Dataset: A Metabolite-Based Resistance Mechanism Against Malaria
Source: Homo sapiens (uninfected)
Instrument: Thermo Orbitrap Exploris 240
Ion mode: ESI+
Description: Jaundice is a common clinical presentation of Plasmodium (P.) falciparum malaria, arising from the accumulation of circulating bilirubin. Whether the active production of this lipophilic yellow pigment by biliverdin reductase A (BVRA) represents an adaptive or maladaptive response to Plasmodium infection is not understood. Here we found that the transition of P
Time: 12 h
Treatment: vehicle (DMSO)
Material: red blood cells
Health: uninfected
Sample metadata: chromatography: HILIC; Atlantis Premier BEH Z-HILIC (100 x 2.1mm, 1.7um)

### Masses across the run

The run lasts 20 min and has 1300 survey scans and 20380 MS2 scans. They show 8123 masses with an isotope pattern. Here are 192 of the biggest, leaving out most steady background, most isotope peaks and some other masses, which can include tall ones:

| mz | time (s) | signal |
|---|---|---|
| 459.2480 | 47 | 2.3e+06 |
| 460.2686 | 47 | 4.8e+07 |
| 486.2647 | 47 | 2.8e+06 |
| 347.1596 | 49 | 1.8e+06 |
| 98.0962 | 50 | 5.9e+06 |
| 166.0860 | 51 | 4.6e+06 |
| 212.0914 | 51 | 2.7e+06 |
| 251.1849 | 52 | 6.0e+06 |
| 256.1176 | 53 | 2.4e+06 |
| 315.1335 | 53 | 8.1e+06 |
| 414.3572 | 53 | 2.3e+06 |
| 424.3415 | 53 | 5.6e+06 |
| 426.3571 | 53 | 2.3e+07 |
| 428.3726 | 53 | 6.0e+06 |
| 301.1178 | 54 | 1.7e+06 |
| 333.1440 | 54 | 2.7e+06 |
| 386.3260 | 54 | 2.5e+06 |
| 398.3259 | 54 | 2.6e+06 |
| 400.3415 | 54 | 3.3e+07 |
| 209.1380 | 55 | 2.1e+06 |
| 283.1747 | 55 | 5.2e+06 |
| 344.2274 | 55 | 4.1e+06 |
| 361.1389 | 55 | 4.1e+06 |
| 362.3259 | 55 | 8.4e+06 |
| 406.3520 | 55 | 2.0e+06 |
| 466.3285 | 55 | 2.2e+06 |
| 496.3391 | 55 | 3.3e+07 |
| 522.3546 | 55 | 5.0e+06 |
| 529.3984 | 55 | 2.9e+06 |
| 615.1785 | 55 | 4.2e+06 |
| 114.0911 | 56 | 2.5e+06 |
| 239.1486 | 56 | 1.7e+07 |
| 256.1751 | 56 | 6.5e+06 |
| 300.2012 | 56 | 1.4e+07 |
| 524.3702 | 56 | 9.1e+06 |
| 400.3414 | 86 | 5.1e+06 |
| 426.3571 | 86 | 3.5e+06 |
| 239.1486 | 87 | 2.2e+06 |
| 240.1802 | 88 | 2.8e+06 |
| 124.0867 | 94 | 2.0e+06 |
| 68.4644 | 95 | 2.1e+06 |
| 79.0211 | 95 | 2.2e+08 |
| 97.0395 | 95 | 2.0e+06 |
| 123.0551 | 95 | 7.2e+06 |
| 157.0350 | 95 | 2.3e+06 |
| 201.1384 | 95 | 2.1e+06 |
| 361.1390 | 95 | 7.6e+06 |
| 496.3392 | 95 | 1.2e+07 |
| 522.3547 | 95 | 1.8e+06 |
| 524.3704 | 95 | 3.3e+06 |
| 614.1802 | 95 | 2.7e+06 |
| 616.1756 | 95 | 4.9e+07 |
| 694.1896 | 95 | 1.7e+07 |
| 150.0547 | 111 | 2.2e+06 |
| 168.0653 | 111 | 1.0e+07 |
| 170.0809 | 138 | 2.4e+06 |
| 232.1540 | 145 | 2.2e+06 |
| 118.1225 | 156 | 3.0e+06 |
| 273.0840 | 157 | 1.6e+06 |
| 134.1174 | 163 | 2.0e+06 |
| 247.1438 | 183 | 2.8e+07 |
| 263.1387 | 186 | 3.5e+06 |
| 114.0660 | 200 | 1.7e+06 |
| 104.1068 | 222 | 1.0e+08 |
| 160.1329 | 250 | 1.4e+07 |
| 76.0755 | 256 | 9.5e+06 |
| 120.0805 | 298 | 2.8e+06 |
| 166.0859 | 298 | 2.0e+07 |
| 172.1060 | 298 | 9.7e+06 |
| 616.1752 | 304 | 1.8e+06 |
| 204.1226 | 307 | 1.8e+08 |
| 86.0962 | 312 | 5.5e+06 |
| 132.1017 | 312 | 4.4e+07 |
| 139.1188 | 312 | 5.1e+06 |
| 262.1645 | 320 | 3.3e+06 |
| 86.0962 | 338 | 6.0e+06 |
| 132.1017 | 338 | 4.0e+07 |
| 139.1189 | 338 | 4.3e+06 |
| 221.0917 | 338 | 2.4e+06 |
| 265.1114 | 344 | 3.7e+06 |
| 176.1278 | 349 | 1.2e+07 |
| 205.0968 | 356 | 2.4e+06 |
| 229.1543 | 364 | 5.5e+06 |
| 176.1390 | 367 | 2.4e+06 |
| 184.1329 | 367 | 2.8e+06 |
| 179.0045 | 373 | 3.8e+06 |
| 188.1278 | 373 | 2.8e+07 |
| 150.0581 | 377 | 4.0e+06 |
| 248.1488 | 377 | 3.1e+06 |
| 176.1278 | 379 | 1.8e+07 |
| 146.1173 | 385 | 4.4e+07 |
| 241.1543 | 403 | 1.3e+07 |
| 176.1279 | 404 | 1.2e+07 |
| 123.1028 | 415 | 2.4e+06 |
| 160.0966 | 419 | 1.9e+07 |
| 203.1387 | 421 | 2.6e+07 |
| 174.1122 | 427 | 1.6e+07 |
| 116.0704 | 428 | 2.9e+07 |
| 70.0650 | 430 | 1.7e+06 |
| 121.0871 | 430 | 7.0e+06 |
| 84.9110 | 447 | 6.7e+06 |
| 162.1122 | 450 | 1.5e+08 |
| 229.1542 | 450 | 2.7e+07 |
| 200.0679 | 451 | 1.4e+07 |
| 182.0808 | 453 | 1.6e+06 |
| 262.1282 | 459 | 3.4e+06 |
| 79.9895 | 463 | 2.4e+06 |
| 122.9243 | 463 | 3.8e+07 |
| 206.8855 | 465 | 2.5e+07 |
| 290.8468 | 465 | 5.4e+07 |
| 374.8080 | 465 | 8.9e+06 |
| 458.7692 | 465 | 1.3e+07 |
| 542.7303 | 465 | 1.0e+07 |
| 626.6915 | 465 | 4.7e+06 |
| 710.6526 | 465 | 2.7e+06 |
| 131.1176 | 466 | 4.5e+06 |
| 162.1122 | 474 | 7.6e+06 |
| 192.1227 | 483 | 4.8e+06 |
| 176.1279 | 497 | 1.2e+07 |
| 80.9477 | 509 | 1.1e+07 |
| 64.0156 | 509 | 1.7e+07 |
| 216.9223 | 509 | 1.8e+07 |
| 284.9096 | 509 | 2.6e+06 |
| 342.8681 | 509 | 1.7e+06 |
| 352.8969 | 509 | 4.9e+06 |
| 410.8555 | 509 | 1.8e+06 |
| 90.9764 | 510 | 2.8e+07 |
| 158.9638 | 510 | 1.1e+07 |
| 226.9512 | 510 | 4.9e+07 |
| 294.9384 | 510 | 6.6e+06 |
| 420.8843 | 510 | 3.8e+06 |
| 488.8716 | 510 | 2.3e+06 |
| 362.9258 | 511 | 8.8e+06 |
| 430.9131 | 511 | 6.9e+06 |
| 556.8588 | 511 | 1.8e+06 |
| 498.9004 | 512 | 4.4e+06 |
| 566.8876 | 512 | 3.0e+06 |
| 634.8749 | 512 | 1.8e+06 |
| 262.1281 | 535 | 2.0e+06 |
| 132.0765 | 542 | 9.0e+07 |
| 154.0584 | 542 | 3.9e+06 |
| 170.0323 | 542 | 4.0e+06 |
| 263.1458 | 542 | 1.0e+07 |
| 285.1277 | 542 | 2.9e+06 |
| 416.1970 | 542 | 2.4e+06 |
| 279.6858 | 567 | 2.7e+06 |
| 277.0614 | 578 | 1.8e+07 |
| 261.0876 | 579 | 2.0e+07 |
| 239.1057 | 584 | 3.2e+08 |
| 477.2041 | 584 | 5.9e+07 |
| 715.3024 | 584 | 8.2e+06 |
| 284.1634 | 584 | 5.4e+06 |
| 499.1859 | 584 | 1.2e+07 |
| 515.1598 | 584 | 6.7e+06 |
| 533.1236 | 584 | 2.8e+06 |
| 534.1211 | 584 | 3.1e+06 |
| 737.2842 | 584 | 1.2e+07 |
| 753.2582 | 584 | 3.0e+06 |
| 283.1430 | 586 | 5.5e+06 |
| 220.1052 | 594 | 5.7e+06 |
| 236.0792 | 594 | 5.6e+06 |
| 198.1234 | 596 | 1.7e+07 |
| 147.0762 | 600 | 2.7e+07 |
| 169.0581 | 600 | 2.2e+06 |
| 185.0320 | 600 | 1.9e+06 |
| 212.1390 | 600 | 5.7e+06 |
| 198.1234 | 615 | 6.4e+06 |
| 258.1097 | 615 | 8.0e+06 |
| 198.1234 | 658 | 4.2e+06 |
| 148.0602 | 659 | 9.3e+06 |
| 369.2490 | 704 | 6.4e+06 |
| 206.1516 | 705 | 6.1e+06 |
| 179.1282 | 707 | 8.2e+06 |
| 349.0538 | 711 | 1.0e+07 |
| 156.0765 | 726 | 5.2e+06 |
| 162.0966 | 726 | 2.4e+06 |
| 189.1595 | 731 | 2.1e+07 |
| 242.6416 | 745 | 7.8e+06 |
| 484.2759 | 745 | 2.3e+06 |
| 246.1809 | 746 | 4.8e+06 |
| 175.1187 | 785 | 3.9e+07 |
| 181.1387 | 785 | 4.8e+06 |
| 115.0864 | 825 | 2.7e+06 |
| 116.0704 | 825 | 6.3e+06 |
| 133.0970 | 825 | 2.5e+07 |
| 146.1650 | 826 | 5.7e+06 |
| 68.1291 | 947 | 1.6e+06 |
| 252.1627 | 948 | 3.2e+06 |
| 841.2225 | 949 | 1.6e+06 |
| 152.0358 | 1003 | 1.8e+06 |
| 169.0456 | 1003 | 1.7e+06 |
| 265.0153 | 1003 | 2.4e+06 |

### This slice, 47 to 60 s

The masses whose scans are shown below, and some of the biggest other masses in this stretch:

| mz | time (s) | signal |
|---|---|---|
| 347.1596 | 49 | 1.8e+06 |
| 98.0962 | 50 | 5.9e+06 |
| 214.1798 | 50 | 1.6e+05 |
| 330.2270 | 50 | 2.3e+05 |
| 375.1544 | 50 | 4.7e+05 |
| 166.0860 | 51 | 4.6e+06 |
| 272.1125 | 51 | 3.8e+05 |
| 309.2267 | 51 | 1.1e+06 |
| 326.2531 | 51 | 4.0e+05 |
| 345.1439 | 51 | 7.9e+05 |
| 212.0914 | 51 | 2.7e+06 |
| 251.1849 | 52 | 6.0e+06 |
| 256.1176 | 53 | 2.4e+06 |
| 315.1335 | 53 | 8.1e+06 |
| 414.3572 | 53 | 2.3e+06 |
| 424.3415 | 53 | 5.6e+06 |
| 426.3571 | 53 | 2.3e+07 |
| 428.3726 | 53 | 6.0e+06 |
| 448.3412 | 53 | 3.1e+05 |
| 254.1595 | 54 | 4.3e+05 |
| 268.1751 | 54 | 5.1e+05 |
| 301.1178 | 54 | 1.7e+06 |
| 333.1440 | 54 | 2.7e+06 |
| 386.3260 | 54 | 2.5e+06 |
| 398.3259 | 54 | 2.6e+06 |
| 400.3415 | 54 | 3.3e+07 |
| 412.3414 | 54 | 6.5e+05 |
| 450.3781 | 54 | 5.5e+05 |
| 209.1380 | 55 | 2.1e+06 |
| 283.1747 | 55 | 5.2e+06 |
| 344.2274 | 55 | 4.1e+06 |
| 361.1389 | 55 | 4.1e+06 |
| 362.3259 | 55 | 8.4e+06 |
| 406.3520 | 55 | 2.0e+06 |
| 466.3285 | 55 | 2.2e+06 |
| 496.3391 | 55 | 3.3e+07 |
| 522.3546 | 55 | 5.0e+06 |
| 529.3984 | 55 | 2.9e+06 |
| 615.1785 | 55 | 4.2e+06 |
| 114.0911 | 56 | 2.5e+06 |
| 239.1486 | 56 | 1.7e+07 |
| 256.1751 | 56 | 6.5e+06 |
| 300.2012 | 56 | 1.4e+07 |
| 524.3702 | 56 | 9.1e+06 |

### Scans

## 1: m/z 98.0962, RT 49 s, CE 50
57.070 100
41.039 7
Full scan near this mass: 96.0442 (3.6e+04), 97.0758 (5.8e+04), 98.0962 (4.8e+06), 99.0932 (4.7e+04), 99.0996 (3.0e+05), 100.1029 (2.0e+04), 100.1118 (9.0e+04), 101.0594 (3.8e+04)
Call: The ion is C6H12N+.
Peak assignments:
57.070: C4H9+ (C2H3N lost)
41.039: C3H5+ (C3H7N lost)

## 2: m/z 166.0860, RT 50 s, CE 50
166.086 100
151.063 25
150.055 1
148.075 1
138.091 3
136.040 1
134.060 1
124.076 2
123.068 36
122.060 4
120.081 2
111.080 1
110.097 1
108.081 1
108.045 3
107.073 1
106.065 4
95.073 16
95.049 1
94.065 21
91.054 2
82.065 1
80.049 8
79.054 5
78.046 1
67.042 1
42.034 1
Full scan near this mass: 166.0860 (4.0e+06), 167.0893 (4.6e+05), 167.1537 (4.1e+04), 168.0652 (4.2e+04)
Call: The ion is C9H12NO2+.
Peak assignments:
166.086: precursor
151.063: C8H9NO2+•
138.091: C8H12NO+ (CO lost)
124.076: C7H10NO+ (C2H2O lost)
123.068: C7H9NO+•
122.060: C7H8NO+ (C2H4O lost)
120.081: C8H10N+ (CH2O2 lost)
108.045: C6H6NO+ (C3H6O lost)
106.065: C7H8N+ (C2H4O2 lost)
94.065: C6H8N+ (C3H4O2 lost)
91.054: C7H7+ (C2H5NO2 lost)
80.049: C5H6N+ (C4H6O2 lost)
79.054: C6H7+ (C3H5NO2 lost)

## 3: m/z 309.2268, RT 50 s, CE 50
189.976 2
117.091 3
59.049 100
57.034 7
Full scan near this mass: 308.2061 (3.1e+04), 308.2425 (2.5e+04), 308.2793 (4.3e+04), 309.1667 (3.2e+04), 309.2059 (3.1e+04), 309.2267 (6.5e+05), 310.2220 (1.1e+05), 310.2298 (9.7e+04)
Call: Ion C15H33O6+, likely [M+H]+ of C15H32O6; structure open. Likely class: Organooxygen compounds.
Candidates for C15H32O6 [M+H]+, with the chance of each:
PPG (5), CC(O)COC(C)COC(C)COC(C)COC(C)CO 28%
CC(O)COCC(C)OC(C)COCC(C)OC(C)CO 8%
CC(O)COC(C)COCC(C)OCC(C)OCC(C)O 4%
OCCCOCCCOCCCOCCCOCCCO 3%
something else 57%
Peak assignments:
59.049: C3H7O+
57.034: C3H5O+

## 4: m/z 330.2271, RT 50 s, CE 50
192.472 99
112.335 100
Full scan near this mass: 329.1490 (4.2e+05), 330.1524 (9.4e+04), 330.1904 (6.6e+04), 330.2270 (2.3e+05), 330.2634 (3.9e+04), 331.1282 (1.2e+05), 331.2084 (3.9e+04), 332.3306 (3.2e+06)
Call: Ion formula probably C18H34NO2S+. The selected precursor is its M+2 isotope peak.

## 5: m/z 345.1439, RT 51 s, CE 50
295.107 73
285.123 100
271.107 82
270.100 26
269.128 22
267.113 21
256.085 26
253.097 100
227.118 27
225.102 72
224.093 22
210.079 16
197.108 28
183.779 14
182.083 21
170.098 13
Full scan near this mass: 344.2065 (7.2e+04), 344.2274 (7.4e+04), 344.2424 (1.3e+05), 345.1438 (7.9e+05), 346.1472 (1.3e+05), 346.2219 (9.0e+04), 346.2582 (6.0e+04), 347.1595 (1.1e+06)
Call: Ion C18H21N2O5+, likely [M+H]+ of C18H20N2O5; structure open.
Peak assignments:
295.107: C17H15N2O3+
285.123: C16H17N2O3+ (C2H4O2 lost)
271.107: C15H15N2O3+ (C3H6O2 lost)
270.100: C15H14N2O3+•
269.128: C16H17N2O2+ (C2H4O3 lost)
267.113: C16H15N2O2+ (C2H6O3 lost)
256.085: C14H12N2O3+•
253.097: C15H13N2O2+ (C3H8O3 lost)
227.118: C14H15N2O+
225.102: C14H13N2O+
210.079: C13H10N2O+•
197.108: C13H13N2+

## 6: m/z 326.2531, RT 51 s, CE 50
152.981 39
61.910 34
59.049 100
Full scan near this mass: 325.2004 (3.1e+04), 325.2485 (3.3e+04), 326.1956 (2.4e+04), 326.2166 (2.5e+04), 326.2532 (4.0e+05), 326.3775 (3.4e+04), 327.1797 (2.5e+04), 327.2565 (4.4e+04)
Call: Appears at about the same time as scan 3, and together they fit one molecule, C15H32O6, as [M+H]+ there and [M+NH4]+ here. That would make the ion C15H36NO6+.
Peak assignments:
59.049: C3H7O+

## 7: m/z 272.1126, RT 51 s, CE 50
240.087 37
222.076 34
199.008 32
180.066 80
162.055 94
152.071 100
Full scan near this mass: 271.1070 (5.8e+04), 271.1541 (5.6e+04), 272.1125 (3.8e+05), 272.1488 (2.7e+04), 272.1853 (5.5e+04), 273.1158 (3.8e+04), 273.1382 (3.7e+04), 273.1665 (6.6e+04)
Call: Ion C12H18NO6+, likely [M+H]+ of C12H17NO6; structure open.
Peak assignments:
240.087: C11H14NO5+ (CH4O lost)
222.076: C11H12NO4+
180.066: C9H10NO3+ (C3H8O3 lost)
162.055: C9H8NO2+
152.071: C8H10NO2+

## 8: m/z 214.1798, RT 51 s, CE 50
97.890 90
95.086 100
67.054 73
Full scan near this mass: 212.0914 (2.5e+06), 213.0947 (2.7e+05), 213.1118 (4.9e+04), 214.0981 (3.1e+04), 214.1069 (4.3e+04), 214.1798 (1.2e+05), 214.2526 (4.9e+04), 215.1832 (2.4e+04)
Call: The ion is C12H24NO2+.
Peak assignments:
95.086: C7H11+
67.054: C5H7+

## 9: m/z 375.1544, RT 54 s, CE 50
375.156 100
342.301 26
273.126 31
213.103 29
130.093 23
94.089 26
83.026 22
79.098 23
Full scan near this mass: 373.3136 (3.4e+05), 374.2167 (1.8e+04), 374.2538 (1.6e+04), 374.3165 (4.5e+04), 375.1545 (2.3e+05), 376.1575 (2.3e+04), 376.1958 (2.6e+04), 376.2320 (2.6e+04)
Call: Ion formula probably C19H23N2O6+. This scan alone may not settle the call.

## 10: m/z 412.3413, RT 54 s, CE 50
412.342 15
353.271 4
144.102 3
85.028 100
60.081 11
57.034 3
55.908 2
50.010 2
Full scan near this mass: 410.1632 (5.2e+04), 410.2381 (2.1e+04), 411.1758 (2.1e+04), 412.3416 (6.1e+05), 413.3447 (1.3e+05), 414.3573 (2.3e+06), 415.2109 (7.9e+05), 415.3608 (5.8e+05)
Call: The ion is C24H46NO4+.
Peak assignments:
412.342: precursor
85.028: C4H5O2+
60.081: C3H10N+

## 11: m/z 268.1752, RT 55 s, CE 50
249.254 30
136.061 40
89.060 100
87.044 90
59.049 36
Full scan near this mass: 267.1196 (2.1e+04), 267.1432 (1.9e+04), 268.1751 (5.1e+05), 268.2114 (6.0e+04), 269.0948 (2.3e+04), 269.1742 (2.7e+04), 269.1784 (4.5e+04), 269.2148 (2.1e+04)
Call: Ion C11H26NO6+, likely [M+NH4]+ of C11H22O6; structure open.
Candidates for C11H22O6 [M+NH4]+, with the chance of each:
COCCOCCOCCOCCOCC=O 33%
methyl 3-[2-[2-(2-methoxyethoxy)ethoxy]ethoxy]propanoate, COCCOCCOCCOCCC(=O)OC 6%
something else 61%
Peak assignments:
89.060: C4H9O2+
87.044: C4H7O2+
59.049: C3H7O+

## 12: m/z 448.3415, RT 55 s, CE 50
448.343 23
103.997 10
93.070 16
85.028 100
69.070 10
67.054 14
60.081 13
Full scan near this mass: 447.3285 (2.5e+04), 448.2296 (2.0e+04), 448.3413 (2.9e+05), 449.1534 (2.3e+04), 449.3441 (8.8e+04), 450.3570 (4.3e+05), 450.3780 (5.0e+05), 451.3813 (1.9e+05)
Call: The ion is C27H46NO4+.
Peak assignments:
448.343: precursor
103.997: C2H2NO4+
93.070: C7H9+
85.028: C4H5O2+
69.070: C5H9+
67.054: C5H7+
60.081: C3H10N+

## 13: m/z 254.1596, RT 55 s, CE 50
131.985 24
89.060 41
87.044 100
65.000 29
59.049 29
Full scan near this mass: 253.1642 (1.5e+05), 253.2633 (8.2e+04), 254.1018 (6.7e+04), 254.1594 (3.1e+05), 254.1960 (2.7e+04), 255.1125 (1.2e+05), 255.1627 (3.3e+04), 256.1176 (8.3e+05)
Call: The ion is C10H24NO6+.
Peak assignments:
89.060: C4H9O2+
87.044: C4H7O2+
59.049: C3H7O+

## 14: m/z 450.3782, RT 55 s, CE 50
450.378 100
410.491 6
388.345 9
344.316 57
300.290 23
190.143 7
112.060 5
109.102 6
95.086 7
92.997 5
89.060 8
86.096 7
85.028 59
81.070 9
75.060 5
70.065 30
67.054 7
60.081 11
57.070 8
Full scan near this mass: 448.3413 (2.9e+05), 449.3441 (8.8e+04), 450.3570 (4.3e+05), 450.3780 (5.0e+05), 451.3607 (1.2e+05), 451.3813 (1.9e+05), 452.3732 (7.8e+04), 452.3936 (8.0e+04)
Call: Ion formula probably C24H52NO6+.
Peak assignments:
450.378: precursor
344.316: C20H42NO3+
300.290: C18H38NO2+
109.102: C8H13+
95.086: C7H11+
86.096: C5H12N+
85.028: C4H5O2+
81.070: C6H9+
70.065: C4H8N+
67.054: C5H7+
60.081: C3H10N+
57.070: C4H9+

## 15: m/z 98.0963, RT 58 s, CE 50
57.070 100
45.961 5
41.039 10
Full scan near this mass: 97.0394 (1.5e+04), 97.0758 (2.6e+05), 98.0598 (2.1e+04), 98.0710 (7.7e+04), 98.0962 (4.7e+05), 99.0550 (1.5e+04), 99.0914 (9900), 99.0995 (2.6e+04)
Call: The ion is C6H12N+. This scan alone may not settle the call.
Peak assignments:
57.070: C4H9+ (C2H3N lost)
41.039: C3H5+ (C3H7N lost)

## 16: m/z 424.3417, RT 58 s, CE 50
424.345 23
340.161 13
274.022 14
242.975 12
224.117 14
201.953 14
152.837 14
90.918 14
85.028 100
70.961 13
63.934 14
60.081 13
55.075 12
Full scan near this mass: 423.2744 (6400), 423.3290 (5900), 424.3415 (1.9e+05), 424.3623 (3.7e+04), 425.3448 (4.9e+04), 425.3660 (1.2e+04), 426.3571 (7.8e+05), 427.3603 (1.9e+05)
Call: Ion formula probably C25H46NO4+.

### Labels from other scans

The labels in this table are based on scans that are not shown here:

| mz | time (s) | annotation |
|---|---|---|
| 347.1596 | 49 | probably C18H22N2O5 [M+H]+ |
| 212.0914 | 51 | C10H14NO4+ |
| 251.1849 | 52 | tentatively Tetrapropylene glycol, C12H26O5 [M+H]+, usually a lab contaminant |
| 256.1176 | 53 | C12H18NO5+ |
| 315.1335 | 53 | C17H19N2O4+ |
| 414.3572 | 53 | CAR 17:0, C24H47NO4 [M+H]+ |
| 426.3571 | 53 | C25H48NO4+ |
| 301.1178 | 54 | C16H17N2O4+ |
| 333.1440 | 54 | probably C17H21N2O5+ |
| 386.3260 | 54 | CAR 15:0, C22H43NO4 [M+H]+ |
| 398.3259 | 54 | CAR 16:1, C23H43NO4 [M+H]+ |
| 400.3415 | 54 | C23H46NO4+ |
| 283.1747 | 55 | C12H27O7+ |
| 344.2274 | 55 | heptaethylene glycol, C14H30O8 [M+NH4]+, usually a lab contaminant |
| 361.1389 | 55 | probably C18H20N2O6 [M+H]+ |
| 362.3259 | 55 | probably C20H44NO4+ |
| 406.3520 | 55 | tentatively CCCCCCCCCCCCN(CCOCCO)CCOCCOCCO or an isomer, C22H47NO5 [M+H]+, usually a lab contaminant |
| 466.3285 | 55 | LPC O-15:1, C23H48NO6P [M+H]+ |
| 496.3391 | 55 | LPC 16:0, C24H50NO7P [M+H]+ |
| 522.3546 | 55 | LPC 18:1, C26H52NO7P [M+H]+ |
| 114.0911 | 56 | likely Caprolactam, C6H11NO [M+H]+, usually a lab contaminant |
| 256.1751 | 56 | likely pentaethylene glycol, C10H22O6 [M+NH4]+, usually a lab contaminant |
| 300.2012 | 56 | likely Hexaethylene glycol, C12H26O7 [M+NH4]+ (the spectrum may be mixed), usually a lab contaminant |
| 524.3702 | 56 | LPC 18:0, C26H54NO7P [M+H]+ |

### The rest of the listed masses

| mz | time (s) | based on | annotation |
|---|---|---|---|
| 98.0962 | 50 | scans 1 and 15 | C6H12N+ |
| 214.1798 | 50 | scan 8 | C12H24NO2+ |
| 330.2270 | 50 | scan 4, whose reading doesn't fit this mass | unlabelled |
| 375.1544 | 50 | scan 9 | tentatively C19H23N2O6+ |
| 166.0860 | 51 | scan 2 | C9H12NO2+ |
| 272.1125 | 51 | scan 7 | probably C12H17NO6 [M+H]+ |
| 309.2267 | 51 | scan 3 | probably C15H32O6 [M+H]+ |
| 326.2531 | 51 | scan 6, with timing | probably [M+NH4]+ of the molecule that gives 309.2267 (C15H32O6) |
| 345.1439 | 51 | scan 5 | probably C18H20N2O5 [M+H]+ |
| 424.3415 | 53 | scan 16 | tentatively C25H46NO4+ |
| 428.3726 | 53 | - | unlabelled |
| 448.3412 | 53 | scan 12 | C27H46NO4+ |
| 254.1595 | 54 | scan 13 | C10H24NO6+ |
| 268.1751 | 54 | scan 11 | probably C11H22O6 [M+NH4]+ |
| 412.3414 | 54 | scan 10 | C24H46NO4+ |
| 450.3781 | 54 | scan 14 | tentatively C24H52NO6+ |
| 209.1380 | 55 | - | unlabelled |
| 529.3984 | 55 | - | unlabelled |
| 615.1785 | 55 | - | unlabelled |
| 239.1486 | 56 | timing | probably [M+H]+ of the molecule that gives 256.1751 (likely pentaethylene glycol), usually a lab contaminant |

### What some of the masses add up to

- At 51 s, 2 masses probably come from one molecule, C15H32O6: 309.2267 [M+H]+ and 326.2531 [M+NH4]+.
- At 56 s, 2 masses probably come from one molecule, likely pentaethylene glycol (C10H22O6), usually a lab contaminant: 256.1751 [M+NH4]+ and 239.1486 [M+H]+.